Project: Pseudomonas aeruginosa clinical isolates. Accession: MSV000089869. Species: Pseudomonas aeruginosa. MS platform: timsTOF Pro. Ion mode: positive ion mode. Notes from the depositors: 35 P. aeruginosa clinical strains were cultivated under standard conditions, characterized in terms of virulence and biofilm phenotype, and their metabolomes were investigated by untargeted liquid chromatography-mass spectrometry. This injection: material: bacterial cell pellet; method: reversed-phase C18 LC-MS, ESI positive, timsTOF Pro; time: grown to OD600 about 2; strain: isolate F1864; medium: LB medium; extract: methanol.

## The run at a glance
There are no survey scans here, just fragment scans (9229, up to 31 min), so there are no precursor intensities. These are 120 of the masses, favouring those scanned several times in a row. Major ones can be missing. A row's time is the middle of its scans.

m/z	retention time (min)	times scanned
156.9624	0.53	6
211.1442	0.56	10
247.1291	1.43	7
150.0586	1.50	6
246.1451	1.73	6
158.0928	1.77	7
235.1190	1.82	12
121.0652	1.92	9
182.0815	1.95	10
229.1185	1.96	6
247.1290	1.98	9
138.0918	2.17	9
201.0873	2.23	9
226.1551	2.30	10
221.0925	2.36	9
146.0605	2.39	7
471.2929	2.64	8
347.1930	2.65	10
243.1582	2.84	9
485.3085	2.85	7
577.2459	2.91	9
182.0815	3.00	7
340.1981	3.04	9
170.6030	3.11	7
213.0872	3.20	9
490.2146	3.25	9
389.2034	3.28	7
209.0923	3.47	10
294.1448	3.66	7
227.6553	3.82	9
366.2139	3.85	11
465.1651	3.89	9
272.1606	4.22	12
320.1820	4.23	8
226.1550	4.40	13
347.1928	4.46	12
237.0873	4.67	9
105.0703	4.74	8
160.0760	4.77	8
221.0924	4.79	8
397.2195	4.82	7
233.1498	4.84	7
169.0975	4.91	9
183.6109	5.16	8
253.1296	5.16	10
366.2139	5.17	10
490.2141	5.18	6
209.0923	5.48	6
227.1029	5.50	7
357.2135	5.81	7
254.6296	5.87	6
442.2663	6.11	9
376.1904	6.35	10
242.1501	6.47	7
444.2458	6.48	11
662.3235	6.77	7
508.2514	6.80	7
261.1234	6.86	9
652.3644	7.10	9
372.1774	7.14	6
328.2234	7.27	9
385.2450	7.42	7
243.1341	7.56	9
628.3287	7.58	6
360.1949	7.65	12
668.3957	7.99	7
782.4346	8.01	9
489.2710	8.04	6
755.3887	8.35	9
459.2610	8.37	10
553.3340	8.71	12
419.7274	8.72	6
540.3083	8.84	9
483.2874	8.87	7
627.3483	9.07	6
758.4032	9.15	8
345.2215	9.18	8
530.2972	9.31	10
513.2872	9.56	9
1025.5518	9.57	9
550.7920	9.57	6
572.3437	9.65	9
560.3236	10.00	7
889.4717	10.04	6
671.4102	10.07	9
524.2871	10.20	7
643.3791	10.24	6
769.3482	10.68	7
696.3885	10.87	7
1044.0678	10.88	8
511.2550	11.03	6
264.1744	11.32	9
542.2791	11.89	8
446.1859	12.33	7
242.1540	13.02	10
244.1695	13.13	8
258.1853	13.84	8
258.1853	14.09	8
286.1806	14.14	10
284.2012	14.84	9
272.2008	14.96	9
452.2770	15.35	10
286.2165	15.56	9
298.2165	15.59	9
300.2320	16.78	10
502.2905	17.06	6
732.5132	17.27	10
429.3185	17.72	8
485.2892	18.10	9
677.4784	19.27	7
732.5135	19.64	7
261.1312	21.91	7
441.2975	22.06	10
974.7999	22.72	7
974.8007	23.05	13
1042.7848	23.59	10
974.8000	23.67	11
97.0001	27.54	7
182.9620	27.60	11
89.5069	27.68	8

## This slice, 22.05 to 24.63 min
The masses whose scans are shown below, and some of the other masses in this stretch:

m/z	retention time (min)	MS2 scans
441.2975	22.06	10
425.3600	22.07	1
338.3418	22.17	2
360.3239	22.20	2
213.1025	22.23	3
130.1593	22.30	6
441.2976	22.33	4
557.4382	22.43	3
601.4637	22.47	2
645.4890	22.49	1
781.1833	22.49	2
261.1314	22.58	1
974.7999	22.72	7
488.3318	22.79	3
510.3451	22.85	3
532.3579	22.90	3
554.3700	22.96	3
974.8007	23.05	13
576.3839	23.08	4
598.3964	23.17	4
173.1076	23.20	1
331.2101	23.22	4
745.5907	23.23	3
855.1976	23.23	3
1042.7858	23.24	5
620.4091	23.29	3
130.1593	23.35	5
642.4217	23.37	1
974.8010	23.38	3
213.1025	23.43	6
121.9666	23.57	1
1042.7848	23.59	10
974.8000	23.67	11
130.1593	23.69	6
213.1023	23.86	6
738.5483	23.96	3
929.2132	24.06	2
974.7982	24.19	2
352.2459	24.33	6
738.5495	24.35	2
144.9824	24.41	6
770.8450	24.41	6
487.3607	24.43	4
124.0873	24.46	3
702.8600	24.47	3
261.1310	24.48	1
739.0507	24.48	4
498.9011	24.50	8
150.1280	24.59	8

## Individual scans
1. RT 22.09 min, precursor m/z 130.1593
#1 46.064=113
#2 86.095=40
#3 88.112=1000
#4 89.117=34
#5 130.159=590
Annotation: Composition C8H20N+; not identified further. Estimated probability 1.00. Class: Organonitrogen compounds.
Peaks: m/z 88.112 C5H14N+ (C3H6 lost) | m/z 130.159 C8H20N+ precursor

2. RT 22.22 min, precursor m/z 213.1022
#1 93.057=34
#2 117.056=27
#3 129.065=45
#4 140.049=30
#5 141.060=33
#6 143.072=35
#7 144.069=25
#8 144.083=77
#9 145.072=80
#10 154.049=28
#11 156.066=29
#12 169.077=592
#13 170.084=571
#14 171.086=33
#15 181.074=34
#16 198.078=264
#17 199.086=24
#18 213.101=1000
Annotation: Harmine, C13H12N2O, [M+H]+, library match (level 2). SMILES [nH]1c2cc(OC)ccc2c2ccnc(C)c12.
Peaks: m/z 169.077 C11H9N2+ (C2H4O lost) | m/z 170.084 C11H10N2+• | m/z 198.078 C12H10N2O+• | m/z 199.086 C12H11N2O+ (CH2 lost) | m/z 213.101 C13H13N2O+ precursor

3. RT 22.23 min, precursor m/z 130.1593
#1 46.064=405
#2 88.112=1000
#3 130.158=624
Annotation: Composition C8H20N+; not identified further. Estimated probability 0.99.
Peaks: m/z 88.112 C5H14N+ (C3H6 lost) | m/z 130.158 C8H20N+ precursor

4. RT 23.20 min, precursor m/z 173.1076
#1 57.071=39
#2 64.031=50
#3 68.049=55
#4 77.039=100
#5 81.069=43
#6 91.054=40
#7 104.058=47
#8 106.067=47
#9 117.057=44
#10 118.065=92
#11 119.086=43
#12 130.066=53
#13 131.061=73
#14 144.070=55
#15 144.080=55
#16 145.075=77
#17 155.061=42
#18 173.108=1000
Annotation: Composition C11H13N2+; not identified further. Estimated probability 0.98. Class: Diazanaphthalenes.
Peaks: m/z 57.071 C4H9+ | m/z 64.031 C5H4+• | m/z 68.049 C4H6N+ | m/z 77.039 C6H5+ (C5H8N2 lost) | m/z 81.069 C6H9+ (C5H4N2 lost) | m/z 91.054 C7H7+ (C4H6N2 lost) | m/z 117.057 C8H7N+• | m/z 118.065 C8H8N+ (C3H5N lost) | m/z 119.086 C9H11+ (C2H2N2 lost) | m/z 130.066 C9H8N+ (C2H5N lost) | m/z 131.061 C8H7N2+ (C3H6 lost) | m/z 144.080 C10H10N+ (CH3N lost) | m/z 145.075 C9H9N2+ (C2H4 lost) | m/z 173.108 C11H13N2+ precursor

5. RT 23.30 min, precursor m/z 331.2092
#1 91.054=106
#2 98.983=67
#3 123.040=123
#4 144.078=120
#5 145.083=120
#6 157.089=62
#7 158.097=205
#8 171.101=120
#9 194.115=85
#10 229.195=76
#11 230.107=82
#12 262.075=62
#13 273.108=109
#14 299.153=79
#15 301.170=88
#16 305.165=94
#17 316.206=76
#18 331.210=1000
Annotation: Fragments with one fitting formula: 91.054 C7H7+.

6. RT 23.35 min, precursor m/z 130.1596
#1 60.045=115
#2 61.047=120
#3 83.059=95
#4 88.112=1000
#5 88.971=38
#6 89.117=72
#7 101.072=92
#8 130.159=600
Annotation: Composition C8H20N+; not identified further. Estimated probability 0.99.
Peaks: m/z 88.112 C5H14N+ (C3H6 lost) | m/z 130.159 C8H20N+ precursor

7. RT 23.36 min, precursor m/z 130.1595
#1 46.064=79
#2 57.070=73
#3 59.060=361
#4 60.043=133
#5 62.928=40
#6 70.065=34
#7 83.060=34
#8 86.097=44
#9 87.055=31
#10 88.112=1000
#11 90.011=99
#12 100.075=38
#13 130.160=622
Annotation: Composition C8H20N+; not identified further. Estimated probability 0.99.
Peaks: m/z 57.070 C4H9+ (C4H11N lost) | m/z 86.097 C5H12N+ (C3H8 lost) | m/z 88.112 C5H14N+ (C3H6 lost) | m/z 130.160 C8H20N+ precursor

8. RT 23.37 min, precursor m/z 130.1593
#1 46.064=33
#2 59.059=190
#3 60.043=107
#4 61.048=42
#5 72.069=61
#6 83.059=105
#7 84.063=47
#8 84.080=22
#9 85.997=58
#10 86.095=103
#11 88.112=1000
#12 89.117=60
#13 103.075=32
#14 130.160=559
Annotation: Composition C8H20N+; not identified further. Estimated probability 0.99.
Peaks: m/z 88.112 C5H14N+ (C3H6 lost) | m/z 130.160 C8H20N+ precursor

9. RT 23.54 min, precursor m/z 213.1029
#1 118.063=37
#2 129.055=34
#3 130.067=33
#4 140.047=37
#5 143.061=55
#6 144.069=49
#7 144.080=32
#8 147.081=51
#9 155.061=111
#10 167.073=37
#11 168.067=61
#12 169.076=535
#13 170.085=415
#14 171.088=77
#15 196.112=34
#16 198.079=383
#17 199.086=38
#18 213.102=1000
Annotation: [M+H]+ of C13H12N2O. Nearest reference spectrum Harmine, COc1ccc2c(c1)[nH]c1c(C)nccc12; the fit is partial, so an isomer is as likely.
Peaks: m/z 155.061 C10H7N2+ (C3H6O lost) | m/z 169.076 C11H9N2+ (C2H4O lost) | m/z 170.085 C11H10N2+• | m/z 198.079 C12H10N2O+• | m/z 213.102 C13H13N2O+ precursor

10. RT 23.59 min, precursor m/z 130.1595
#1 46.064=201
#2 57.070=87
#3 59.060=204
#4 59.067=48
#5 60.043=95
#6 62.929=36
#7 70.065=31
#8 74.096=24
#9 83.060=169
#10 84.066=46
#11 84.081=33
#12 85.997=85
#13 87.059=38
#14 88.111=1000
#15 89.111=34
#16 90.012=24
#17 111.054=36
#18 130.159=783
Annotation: Composition C8H20N+; not identified further. Estimated probability 0.99.
Peaks: m/z 46.064 C2H8N+ (C6H12 lost) | m/z 57.070 C4H9+ (C4H11N lost) | m/z 88.111 C5H14N+ (C3H6 lost) | m/z 130.159 C8H20N+ precursor

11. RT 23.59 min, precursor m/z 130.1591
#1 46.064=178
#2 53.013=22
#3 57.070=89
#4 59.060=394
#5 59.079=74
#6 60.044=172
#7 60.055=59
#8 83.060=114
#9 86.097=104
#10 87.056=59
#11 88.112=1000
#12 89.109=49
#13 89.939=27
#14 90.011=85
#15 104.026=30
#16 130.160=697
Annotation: Composition C8H20N+; not identified further. Estimated probability 0.99.
Peaks: m/z 57.070 C4H9+ (C4H11N lost) | m/z 86.097 C5H12N+ (C3H8 lost) | m/z 88.112 C5H14N+ (C3H6 lost) | m/z 130.160 C8H20N+ precursor

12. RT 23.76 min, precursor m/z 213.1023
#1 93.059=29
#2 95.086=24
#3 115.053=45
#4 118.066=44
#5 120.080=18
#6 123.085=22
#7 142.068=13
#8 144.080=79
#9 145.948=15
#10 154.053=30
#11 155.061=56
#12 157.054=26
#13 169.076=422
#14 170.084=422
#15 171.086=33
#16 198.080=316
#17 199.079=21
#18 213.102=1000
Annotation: Putatively Harmine (C13H12N2O, [M+H]+): COc1ccc2c(c1)[nH]c1c(C)nccc12.
Peaks: m/z 118.066 C8H8N+ (C5H5NO lost) | m/z 155.061 C10H7N2+ (C3H6O lost) | m/z 169.076 C11H9N2+ (C2H4O lost) | m/z 170.084 C11H10N2+• | m/z 198.080 C12H10N2O+• | m/z 213.102 C13H13N2O+ precursor

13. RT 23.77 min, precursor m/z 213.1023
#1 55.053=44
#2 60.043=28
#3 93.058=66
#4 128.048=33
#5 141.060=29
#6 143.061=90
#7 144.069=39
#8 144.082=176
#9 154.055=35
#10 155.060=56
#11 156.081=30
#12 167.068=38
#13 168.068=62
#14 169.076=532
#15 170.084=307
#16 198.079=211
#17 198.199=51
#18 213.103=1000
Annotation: Tentative: Harmine (C13H12N2O, [M+H]+), COc1ccc2c(c1)[nH]c1c(C)nccc12, or a close isomer.
Peaks: m/z 143.061 C9H7N2+ (C4H6O lost) | m/z 155.060 C10H7N2+ (C3H6O lost) | m/z 168.068 C11H8N2+• | m/z 169.076 C11H9N2+ (C2H4O lost) | m/z 170.084 C11H10N2+• | m/z 198.079 C12H10N2O+• | m/z 213.103 C13H13N2O+ precursor

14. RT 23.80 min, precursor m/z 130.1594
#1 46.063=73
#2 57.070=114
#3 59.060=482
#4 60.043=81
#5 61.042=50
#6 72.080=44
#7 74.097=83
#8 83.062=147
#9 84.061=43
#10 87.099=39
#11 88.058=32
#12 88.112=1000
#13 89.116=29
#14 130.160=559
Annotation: Composition C8H20N+; not identified further. Estimated probability 0.99.
Peaks: m/z 57.070 C4H9+ (C4H11N lost) | m/z 74.097 C4H12N+ (C4H8 lost) | m/z 88.112 C5H14N+ (C3H6 lost) | m/z 130.160 C8H20N+ precursor

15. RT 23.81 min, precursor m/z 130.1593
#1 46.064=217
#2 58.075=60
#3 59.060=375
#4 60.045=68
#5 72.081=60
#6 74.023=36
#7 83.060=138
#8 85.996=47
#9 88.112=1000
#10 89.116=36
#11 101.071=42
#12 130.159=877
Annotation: Composition C8H20N+; not identified further. Estimated probability 0.99.
Peaks: m/z 72.081 C4H10N+ (C4H10 lost) | m/z 88.112 C5H14N+ (C3H6 lost) | m/z 130.159 C8H20N+ precursor

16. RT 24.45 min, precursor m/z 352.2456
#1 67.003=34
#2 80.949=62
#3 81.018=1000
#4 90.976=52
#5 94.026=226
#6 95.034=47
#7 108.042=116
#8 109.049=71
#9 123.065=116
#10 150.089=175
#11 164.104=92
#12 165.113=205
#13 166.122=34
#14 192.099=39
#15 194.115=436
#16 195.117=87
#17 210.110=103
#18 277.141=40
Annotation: C18H35NNaO4+; most likely C18H35NO4 as [M+Na]+. No structure assigned. Estimated probability 0.75.
Peaks: m/z 94.026 C3H5NNaO+ | m/z 95.034 C2H7O4+ | m/z 108.042 C4H7NNaO+ | m/z 109.049 C3H9O4+ | m/z 123.065 C4H11O4+ | m/z 150.089 C7H13NNaO+ | m/z 164.104 C8H15NNaO+ | m/z 165.113 C7H17O4+ | m/z 194.115 C9H17NNaO2+ | m/z 210.110 C9H17NNaO3+
Candidates for C18H35NO4 [M+Na]+, with the chance of each: CCCCCCCCC1OOC(CCCCCCCC(N)=O)O1 (in silico) (0.19) | not listed (0.81)

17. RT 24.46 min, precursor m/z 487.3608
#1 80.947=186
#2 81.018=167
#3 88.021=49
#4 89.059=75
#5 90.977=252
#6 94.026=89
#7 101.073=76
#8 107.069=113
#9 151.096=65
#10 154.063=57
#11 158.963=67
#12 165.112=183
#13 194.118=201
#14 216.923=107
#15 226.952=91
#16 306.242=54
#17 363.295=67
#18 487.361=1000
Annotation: Fragments with one fitting formula: 89.059 C4H9O2+.

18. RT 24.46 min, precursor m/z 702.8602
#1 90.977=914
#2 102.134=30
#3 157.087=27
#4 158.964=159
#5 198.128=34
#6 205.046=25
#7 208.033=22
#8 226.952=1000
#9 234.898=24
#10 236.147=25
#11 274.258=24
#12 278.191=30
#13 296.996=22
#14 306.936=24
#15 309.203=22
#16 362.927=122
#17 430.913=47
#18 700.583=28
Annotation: Likely salt cluster ion. A better scan would help confirm this. Estimated probability 0.80.

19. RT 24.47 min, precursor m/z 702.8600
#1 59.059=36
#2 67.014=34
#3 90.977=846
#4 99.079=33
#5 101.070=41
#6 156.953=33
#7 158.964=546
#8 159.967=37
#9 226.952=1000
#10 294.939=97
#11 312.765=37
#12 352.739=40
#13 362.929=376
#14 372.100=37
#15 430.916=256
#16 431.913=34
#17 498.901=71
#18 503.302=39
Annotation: Likely salt cluster ion. A better scan would help confirm this. Estimated probability 0.80.

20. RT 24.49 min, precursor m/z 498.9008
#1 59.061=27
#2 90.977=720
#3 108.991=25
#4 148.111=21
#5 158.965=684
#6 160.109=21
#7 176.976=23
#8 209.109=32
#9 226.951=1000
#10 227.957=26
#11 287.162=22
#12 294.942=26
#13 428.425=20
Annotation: Likely salt cluster ion. Estimated probability 0.96.

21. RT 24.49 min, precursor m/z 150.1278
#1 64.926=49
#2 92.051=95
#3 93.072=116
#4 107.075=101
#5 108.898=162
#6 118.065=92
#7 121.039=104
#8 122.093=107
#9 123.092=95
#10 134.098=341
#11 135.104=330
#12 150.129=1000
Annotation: Composition C10H16N+; not identified further. A better scan would help confirm this.

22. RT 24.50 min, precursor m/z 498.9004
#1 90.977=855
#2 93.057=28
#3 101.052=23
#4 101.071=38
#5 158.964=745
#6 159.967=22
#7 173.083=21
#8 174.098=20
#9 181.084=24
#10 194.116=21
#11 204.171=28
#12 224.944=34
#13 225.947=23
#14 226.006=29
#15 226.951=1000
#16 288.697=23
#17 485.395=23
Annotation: Likely salt cluster ion. Estimated probability 0.96.

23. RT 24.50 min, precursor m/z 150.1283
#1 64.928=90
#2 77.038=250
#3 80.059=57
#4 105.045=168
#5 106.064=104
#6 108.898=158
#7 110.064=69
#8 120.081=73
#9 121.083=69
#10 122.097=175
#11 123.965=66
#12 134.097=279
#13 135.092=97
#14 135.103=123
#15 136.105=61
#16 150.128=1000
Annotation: Composition C10H16N+; not identified further. A better scan would help confirm this.

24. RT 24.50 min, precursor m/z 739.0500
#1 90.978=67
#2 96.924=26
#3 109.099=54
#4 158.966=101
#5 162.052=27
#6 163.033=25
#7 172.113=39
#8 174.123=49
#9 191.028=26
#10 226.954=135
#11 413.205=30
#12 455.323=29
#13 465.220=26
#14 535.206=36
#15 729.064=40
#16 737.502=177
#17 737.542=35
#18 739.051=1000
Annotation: Fragments with one fitting formula: 174.123 C7H16N3O2+, 172.113 C12H14N+.

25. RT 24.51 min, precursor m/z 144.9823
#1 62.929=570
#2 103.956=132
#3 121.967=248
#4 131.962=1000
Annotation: Likely inorganic or metal-containing ion. Estimated probability 0.80.

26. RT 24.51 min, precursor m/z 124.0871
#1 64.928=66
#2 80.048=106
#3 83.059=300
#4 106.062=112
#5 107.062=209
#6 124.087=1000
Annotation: Composition C6H10N3+; not identified further.

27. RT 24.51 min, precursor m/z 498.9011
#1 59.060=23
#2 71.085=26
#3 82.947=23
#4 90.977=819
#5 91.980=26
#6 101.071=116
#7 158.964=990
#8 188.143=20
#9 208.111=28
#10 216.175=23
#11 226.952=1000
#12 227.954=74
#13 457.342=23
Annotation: Likely salt cluster ion. Estimated probability 0.96.

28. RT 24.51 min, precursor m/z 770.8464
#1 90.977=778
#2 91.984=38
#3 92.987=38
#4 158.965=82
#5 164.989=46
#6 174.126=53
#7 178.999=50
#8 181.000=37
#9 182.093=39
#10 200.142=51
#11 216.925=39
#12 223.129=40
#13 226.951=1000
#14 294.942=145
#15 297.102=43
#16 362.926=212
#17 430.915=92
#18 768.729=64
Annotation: Likely salt cluster ion. Estimated probability 0.74.

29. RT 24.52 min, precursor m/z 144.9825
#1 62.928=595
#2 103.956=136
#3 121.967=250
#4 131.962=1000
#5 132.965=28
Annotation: Likely inorganic or metal-containing ion. Estimated probability 0.80.

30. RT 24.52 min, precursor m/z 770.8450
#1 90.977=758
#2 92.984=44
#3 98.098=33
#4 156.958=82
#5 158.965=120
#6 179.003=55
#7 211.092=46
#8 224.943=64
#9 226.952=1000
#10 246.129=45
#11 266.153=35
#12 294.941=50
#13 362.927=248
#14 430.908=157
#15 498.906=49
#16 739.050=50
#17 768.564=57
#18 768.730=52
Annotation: Probably not a sample metabolite as such: salt cluster ion, C8H15O23P2Na10+. Estimated probability 0.74.

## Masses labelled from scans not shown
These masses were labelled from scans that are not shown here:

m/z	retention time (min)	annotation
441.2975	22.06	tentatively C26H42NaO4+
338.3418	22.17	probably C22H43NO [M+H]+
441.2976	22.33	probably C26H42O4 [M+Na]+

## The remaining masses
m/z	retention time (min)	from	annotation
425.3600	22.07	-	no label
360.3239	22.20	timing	probably [M+Na]+ of the molecule that gives 338.3418 (C22H43NO)
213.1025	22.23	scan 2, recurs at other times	putatively Harmine, C13H12N2O [M+H]+ (perhaps background, or a peak's tail)
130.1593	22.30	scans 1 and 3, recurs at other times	C8H20N+ (perhaps background, or a peak's tail)
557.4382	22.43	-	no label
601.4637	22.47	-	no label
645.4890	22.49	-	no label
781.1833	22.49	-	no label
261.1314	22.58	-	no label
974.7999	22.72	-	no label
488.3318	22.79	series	probably an ethoxylated polymer, one of a series 44.026 Da apart in neutral mass
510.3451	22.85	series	probably an ethoxylated polymer, one of a series 44.026 Da apart in neutral mass
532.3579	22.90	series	probably an ethoxylated polymer, one of a series 44.026 Da apart in neutral mass
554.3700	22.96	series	probably an ethoxylated polymer, one of a series 44.026 Da apart in neutral mass
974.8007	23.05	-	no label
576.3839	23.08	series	probably an ethoxylated polymer, one of a series 44.026 Da apart in neutral mass
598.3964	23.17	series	probably an ethoxylated polymer, one of a series 44.026 Da apart in neutral mass
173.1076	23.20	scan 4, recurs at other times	C11H13N2+ (perhaps background, or a peak's tail)
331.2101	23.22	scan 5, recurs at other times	no label (perhaps background, or a peak's tail)
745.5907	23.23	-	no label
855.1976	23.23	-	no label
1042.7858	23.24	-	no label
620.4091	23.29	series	probably an ethoxylated polymer, one of a series 44.026 Da apart in neutral mass
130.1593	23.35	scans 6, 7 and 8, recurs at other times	C8H20N+ (perhaps background, or a peak's tail)
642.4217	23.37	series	probably an ethoxylated polymer, one of a series 44.026 Da apart in neutral mass
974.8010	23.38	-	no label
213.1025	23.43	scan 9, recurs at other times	tentatively Harmine or an isomer, C13H12N2O [M+H]+ (perhaps background, or a peak's tail)
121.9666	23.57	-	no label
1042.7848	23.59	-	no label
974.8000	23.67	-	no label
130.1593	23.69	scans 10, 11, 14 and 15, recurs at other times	C8H20N+ (perhaps background, or a peak's tail)
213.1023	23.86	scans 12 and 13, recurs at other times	putatively Harmine, C13H12N2O [M+H]+ (perhaps background, or a peak's tail)
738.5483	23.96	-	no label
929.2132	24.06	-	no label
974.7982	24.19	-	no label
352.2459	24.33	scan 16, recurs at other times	probably C18H35NO4 [M+Na]+ (perhaps background, or a peak's tail)
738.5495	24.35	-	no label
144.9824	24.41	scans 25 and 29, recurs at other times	probably an inorganic or metal-containing ion (perhaps background, or a peak's tail)
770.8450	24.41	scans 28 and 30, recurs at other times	probably a salt cluster ion (perhaps background, or a peak's tail)
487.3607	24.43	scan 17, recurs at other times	no label (perhaps background, or a peak's tail)
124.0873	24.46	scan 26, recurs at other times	probably C6H10N3+ (perhaps background, or a peak's tail)
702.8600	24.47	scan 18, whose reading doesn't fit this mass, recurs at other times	no label (perhaps background, or a peak's tail)
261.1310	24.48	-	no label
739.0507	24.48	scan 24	no label
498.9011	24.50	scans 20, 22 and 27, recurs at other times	probably a salt cluster ion (perhaps background, or a peak's tail)
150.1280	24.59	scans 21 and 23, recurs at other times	probably C10H16N+ (perhaps background, or a peak's tail)

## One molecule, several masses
- At 22.17 min, 2 masses probably come from one molecule, C22H43NO: 338.3418 [M+H]+ and 360.3239 [M+Na]+.